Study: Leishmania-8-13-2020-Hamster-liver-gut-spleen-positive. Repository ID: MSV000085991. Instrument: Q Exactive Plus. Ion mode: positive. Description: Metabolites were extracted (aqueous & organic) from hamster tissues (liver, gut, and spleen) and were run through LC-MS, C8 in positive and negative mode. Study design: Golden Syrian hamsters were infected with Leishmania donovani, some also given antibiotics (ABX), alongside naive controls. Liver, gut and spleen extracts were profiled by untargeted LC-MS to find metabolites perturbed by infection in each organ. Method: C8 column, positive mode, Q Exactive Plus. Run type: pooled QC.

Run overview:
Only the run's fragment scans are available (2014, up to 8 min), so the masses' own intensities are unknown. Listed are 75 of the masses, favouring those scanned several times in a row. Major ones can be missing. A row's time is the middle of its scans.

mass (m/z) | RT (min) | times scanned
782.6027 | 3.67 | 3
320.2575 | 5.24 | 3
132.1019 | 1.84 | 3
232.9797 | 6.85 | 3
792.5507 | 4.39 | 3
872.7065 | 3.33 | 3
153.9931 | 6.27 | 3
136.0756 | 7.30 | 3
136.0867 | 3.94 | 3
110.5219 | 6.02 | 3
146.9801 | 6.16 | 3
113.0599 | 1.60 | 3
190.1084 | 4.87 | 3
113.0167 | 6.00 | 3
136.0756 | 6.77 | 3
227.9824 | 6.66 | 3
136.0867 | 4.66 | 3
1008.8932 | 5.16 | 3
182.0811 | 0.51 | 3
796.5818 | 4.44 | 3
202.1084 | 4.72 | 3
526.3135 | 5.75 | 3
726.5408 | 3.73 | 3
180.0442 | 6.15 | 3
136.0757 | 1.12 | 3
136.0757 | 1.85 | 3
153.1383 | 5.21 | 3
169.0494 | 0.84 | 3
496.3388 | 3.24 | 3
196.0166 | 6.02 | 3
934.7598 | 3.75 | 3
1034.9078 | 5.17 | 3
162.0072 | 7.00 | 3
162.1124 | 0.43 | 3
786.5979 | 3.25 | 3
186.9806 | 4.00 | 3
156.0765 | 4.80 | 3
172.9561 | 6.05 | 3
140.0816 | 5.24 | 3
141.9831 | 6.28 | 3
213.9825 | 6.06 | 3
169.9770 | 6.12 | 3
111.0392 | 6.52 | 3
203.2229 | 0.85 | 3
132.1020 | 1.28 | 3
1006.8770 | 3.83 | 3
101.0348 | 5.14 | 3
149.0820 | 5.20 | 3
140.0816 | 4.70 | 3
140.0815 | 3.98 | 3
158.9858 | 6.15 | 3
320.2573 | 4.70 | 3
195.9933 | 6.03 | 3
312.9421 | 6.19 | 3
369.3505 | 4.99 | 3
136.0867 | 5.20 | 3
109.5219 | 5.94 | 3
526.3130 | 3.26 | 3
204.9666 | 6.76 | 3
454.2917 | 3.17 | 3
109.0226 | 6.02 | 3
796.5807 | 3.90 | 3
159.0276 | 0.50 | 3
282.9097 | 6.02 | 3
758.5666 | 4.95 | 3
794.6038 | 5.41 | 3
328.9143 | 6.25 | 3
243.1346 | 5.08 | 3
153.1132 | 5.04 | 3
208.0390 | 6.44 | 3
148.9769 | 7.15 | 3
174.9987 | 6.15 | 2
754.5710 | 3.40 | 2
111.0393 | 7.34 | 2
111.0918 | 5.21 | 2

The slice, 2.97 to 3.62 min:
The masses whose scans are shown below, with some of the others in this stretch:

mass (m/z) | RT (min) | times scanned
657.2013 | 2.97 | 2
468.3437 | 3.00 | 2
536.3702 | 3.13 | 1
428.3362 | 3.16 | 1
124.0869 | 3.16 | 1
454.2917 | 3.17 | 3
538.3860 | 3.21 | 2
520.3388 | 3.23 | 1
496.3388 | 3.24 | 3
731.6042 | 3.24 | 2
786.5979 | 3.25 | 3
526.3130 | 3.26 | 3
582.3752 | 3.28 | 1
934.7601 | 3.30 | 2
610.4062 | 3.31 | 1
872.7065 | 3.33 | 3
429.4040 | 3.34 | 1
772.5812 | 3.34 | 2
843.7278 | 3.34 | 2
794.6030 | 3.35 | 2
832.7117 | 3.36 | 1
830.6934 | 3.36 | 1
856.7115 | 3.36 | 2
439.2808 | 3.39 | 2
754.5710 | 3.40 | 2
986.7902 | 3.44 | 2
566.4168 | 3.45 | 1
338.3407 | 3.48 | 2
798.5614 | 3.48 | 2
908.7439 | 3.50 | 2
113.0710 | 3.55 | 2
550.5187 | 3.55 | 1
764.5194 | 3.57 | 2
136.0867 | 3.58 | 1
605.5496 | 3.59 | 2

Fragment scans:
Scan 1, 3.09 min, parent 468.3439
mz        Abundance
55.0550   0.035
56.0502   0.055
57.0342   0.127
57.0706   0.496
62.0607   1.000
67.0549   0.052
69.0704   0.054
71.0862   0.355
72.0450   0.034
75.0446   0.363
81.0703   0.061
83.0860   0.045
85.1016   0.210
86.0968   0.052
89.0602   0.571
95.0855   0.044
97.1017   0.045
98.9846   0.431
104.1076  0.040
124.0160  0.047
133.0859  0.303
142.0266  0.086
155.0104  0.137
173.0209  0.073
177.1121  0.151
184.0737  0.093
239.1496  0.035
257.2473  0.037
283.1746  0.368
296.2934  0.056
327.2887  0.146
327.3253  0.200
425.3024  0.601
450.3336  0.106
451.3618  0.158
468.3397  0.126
The ion is C23H51NO6P+. (p = 0.99).
Annotated peaks: 56.0502 C3H6N+ | 57.0342 C3H5O+ | 57.0706 C4H9+ | 62.0607 C2H8NO+ | 67.0549 C5H7+ | 69.0704 C5H9+ | 71.0862 C5H11+ | 75.0446 C3H7O2+ | 81.0703 C6H9+ | 83.0860 C6H11+ | 85.1016 C6H13+ | 86.0968 C5H12N+ | 95.0855 C7H11+ | 97.1017 C7H13+ | 98.9846 H4O4P+ | 124.0160 C2H7NO3P+ | 142.0266 C2H9NO4P+ | 155.0104 C3H8O5P+ | 173.0209 C3H10O6P+ | 184.0737 C5H15NO4P+ | 327.2887 C20H39O3+ | 327.3253 C21H43O2+ | 425.3024 C21H46O6P+ (C2H5N lost) | 450.3336 C23H49NO5P+ (H2O lost)

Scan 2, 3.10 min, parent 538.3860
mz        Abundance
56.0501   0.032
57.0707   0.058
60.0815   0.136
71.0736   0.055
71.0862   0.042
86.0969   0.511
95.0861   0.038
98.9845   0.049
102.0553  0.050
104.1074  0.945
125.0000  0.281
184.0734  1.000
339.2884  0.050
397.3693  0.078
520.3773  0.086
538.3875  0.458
The ion is C27H57NO7P+. (p = 1.00). Likely class: Glycerophospholipids.
Annotated peaks: 57.0707 C4H9+ | 60.0815 C3H10N+ | 71.0862 C5H11+ | 86.0969 C5H12N+ | 98.9845 H4O4P+ | 102.0553 C4H8NO2+ | 104.1074 C5H14NO+ | 125.0000 C2H6O4P+ | 184.0734 C5H15NO4P+ | 397.3693 C25H49O3+ | 520.3773 C27H55NO6P+ (H2O lost) | 538.3875 C27H57NO7P+ (precursor)

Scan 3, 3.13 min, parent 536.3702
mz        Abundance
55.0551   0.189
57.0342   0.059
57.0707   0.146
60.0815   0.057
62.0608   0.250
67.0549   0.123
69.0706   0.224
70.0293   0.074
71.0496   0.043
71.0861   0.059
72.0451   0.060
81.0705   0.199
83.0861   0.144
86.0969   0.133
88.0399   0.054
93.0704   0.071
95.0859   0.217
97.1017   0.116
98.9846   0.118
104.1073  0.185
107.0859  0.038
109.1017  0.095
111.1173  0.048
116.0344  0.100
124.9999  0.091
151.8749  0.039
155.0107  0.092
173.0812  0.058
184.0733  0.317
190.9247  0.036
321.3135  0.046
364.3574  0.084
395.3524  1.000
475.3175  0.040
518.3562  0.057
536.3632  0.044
The ion is C27H55NO7P+. (p = 1.00). Likely class: Glycerophospholipids.
Annotated peaks: 55.0551 C4H7+ | 57.0342 C3H5O+ | 57.0707 C4H9+ | 60.0815 C3H10N+ | 62.0608 C2H8NO+ | 67.0549 C5H7+ | 69.0706 C5H9+ | 70.0293 C3H4NO+ | 71.0496 C4H7O+ | 71.0861 C5H11+ | 72.0451 C3H6NO+ | 81.0705 C6H9+ | 83.0861 C6H11+ | 86.0969 C5H12N+ | 88.0399 C3H6NO2+ | 93.0704 C7H9+ | 95.0859 C7H11+ | 97.1017 C7H13+ | 98.9846 H4O4P+ | 104.1073 C5H14NO+ | 109.1017 C8H13+ | 111.1173 C8H15+ | 116.0344 C4H6NO3+ | 124.9999 C2H6O4P+ | 155.0107 C3H8O5P+ | 173.0812 C8H13O4+ | 184.0733 C5H15NO4P+ | 364.3574 C24H46NO+ | 395.3524 C25H47O3+

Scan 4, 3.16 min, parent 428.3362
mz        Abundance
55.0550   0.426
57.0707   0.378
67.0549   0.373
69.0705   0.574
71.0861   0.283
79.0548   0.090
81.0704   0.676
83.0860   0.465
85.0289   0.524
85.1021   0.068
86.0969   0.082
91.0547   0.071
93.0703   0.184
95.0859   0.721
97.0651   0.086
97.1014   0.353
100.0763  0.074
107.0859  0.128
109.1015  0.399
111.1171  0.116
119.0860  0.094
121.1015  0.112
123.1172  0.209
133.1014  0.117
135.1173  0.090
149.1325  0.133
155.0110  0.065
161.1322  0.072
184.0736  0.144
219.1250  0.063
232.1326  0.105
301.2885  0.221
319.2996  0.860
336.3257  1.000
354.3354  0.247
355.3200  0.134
The ion is C24H46NO5+. Possibly formed in the source. (p = 0.96).
Annotated peaks: 55.0550 C4H7+ | 57.0707 C4H9+ | 67.0549 C5H7+ | 69.0705 C5H9+ | 71.0861 C5H11+ | 79.0548 C6H7+ | 81.0704 C6H9+ | 83.0860 C6H11+ | 85.0289 C4H5O2+ | 85.1021 C6H13+ | 86.0969 C5H12N+ | 91.0547 C7H7+ | 93.0703 C7H9+ | 95.0859 C7H11+ | 97.0651 C6H9O+ | 97.1014 C7H13+ | 100.0763 C5H10NO+ | 107.0859 C8H11+ | 109.1015 C8H13+ | 111.1171 C8H15+ | 119.0860 C9H11+ | 121.1015 C9H13+ | 123.1172 C9H15+ | 133.1014 C10H13+ | 135.1173 C10H15+ | 149.1325 C11H17+ | 161.1322 C12H17+ | 301.2885 C22H37+ | 319.2996 C22H39O+ | 336.3257 C22H42NO+ (C2H4O4 lost) | 355.3200 C22H43O3+ (C2H3NO2 lost)

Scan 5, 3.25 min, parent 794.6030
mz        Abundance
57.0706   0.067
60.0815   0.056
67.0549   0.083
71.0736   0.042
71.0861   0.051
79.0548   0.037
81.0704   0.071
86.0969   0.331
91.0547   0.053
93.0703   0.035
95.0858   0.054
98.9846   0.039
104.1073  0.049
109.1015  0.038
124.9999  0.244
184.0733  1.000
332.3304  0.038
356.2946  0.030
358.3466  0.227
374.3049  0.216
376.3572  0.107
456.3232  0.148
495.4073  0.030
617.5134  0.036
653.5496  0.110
Level 3: PC O-38:5 | C46H84NO7P | [M+H]+.
Annotated peaks: 57.0706 C4H9+ | 60.0815 C3H10N+ | 67.0549 C5H7+ | 71.0861 C5H11+ | 81.0704 C6H9+ | 86.0969 C5H12N+ | 91.0547 C7H7+ | 95.0858 C7H11+ | 104.1073 C5H14NO+ | 124.9999 C2H6O4P+ | 184.0733 C5H15NO4P+ | 358.3466 C25H44N+ | 374.3049 C24H40NO2+ | 376.3572 C25H46NO+ | 456.3232 C25H47NO4P+

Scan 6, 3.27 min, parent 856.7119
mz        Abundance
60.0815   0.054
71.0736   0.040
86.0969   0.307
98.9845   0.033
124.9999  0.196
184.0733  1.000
Level 3: PC O-42:2 | C50H98NO7P | [M+H]+. Only the total of carbons and double bonds is known.
Annotated peaks: 60.0815 C3H10N+ | 86.0969 C5H12N+ | 124.9999 C2H6O4P+ | 184.0733 C5H15NO4P+

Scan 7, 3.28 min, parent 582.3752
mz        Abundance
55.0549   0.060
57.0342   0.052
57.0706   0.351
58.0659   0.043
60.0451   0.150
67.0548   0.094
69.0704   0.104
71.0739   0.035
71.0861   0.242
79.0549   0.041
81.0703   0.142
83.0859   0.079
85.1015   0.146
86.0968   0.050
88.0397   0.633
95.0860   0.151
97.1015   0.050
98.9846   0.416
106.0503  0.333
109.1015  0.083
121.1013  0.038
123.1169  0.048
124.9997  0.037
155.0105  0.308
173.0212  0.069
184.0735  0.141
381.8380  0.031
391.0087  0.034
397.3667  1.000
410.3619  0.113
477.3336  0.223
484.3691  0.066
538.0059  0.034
The ion is C28H57NO9P+. (p = 1.00).
Annotated peaks: 55.0549 C4H7+ | 57.0342 C3H5O+ | 57.0706 C4H9+ | 58.0659 C3H8N+ | 60.0451 C2H6NO+ | 67.0548 C5H7+ | 69.0704 C5H9+ | 71.0861 C5H11+ | 79.0549 C6H7+ | 81.0703 C6H9+ | 83.0859 C6H11+ | 85.1015 C6H13+ | 86.0968 C5H12N+ | 88.0397 C3H6NO2+ | 95.0860 C7H11+ | 97.1015 C7H13+ | 98.9846 H4O4P+ | 106.0503 C3H8NO3+ | 109.1015 C8H13+ | 123.1169 C9H15+ | 155.0105 C3H8O5P+ | 173.0212 C3H10O6P+ | 184.0735 C5H15NO4P+ | 477.3336 C25H50O6P+

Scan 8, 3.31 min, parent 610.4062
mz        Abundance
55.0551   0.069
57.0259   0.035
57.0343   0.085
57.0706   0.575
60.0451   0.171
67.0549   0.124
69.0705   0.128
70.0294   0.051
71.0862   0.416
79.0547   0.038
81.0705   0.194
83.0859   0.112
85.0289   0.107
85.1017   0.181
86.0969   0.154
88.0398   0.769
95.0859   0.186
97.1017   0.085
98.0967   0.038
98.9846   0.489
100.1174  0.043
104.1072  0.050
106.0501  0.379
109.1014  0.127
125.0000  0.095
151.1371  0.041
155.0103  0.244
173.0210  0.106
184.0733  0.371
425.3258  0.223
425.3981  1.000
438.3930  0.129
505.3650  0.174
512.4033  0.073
Lipid LPS 24:0 (C30H60NO9P, [M+H]+); chains and positions are not fixed. (p = 0.93).
Annotated peaks: 55.0551 C4H7+ | 57.0343 C3H5O+ | 57.0706 C4H9+ | 60.0451 C2H6NO+ | 67.0549 C5H7+ | 69.0705 C5H9+ | 70.0294 C3H4NO+ | 71.0862 C5H11+ | 81.0705 C6H9+ | 83.0859 C6H11+ | 85.0289 C4H5O2+ | 85.1017 C6H13+ | 86.0969 C5H12N+ | 88.0398 C3H6NO2+ | 95.0859 C7H11+ | 97.1017 C7H13+ | 98.9846 H4O4P+ | 104.1072 C5H14NO+ | 106.0501 C3H8NO3+ | 109.1014 C8H13+ | 125.0000 C2H6O4P+ | 155.0103 C3H8O5P+ | 173.0210 C3H10O6P+ | 184.0733 C5H15NO4P+ | 425.3258 C25H45O5+ | 425.3981 C27H53O3+ | 505.3650 C27H54O6P+

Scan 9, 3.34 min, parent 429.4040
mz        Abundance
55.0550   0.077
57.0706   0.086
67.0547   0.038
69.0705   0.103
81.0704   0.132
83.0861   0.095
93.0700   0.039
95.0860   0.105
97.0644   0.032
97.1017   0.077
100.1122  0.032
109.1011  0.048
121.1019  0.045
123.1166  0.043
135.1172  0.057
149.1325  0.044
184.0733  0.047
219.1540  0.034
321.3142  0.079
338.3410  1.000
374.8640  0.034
The ion is C25H53N2O3+.

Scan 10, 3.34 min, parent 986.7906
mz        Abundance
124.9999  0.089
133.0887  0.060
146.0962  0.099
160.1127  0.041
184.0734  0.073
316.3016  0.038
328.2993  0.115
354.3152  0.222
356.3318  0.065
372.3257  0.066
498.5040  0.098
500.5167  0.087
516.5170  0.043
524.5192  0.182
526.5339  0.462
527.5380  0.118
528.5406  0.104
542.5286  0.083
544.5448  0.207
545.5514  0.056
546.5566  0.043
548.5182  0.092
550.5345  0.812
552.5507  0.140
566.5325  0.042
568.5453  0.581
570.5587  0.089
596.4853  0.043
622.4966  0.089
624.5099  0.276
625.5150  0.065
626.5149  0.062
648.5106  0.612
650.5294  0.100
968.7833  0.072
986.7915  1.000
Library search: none. Formula: undetermined. Fragments with one fitting formula: 160.1127 C11H14N+, 146.0962 C10H12N+.

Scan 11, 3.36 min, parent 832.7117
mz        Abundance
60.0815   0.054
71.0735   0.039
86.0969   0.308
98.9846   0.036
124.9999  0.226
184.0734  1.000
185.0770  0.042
ether phosphatidylcholine; PC O-40:0; C48H98NO7P; [M+H]+.
Annotated peaks: 60.0815 C3H10N+ | 86.0969 C5H12N+ | 124.9999 C2H6O4P+ | 184.0734 C5H15NO4P+

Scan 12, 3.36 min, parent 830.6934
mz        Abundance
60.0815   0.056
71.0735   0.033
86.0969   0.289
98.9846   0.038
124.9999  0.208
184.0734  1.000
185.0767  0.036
Lipid: PC O-40:1 (C48H96NO7P, [M+H]+). Only the total of carbons and double bonds is known.
Annotated peaks: 60.0815 C3H10N+ | 86.0969 C5H12N+ | 124.9999 C2H6O4P+ | 184.0734 C5H15NO4P+

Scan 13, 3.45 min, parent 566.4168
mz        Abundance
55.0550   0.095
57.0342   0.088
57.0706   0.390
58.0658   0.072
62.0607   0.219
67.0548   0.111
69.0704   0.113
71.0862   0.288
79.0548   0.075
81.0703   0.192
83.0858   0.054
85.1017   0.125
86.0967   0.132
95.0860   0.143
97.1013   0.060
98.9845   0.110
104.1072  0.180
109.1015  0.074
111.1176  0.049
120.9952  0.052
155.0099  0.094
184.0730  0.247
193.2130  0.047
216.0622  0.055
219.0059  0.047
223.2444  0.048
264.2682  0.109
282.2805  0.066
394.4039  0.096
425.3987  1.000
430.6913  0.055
The ion is C29H61NO7P+. (p = 0.99).
Annotated peaks: 55.0550 C4H7+ | 57.0342 C3H5O+ | 57.0706 C4H9+ | 58.0658 C3H8N+ | 62.0607 C2H8NO+ | 67.0548 C5H7+ | 69.0704 C5H9+ | 71.0862 C5H11+ | 79.0548 C6H7+ | 81.0703 C6H9+ | 83.0858 C6H11+ | 85.1017 C6H13+ | 86.0967 C5H12N+ | 95.0860 C7H11+ | 97.1013 C7H13+ | 98.9845 H4O4P+ | 104.1072 C5H14NO+ | 109.1015 C8H13+ | 111.1176 C8H15+ | 155.0099 C3H8O5P+ | 184.0730 C5H15NO4P+ | 264.2682 C18H34N+ | 282.2805 C18H36NO+ | 394.4039 C26H52NO+ | 425.3987 C27H53O3+

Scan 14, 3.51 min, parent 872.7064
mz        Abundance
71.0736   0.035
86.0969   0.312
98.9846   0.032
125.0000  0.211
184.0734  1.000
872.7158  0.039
Fragments are those of a phosphatidylcholine. Mass fits PC 42:1, C50H98NO8P, as [M+H]+.
Annotated peaks: 86.0969 C5H12N+ | 125.0000 C2H6O4P+ | 184.0734 C5H15NO4P+ | 872.7158 C50H99NO8P+ (precursor)

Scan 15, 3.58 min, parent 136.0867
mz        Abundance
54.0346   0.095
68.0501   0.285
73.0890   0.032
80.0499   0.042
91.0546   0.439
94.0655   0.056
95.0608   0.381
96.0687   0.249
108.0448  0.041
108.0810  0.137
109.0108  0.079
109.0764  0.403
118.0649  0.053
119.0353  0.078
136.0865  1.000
The ion is C7H10N3+. (p = 1.00).
Annotated peaks: 54.0346 C3H4N+ (C4H6N2 lost) | 68.0501 C4H6N+ (C3H4N2 lost) | 80.0499 C5H6N+ (C2H4N2 lost) | 94.0655 C6H8N+ (CH2N2 lost) | 95.0608 C5H7N2+ (C2H3N lost) | 109.0764 C6H9N2+ (HCN lost) | 136.0865 C7H10N3+ (precursor)

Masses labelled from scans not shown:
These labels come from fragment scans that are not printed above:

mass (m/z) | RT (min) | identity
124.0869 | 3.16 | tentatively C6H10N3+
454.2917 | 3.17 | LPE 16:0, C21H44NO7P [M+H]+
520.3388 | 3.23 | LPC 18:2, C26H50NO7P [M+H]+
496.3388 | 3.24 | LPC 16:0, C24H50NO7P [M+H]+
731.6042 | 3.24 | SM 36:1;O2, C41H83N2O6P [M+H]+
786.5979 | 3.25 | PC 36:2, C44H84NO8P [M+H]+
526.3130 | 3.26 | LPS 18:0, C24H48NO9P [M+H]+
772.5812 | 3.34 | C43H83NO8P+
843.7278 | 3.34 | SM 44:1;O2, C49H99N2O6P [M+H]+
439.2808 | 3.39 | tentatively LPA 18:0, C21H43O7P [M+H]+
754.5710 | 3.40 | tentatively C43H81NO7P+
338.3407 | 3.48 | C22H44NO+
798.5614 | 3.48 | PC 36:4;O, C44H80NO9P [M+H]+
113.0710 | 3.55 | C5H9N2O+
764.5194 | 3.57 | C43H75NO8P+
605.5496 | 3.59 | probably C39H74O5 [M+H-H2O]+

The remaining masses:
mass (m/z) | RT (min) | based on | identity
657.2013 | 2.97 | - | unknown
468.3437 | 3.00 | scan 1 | C23H51NO6P+
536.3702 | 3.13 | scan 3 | C27H55NO7P+
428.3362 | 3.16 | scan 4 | C24H46NO5+
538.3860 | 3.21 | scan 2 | C27H57NO7P+
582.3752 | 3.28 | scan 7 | C28H57NO9P+
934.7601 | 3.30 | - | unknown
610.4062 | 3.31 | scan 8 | LPS 24:0, C30H60NO9P [M+H]+
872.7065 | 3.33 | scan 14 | PC 42:1, C50H98NO8P [M+H]+
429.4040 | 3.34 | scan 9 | probably C25H53N2O3+
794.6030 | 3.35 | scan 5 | PC O-38:5, C46H84NO7P [M+H]+
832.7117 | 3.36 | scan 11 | PC O-40:0, C48H98NO7P [M+H]+
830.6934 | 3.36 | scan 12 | PC O-40:1, C48H96NO7P [M+H]+
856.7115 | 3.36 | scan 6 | PC O-42:2, C50H98NO7P [M+H]+
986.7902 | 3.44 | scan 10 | unknown
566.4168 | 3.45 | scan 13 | C29H61NO7P+
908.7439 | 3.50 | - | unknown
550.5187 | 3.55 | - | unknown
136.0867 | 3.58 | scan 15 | C7H10N3+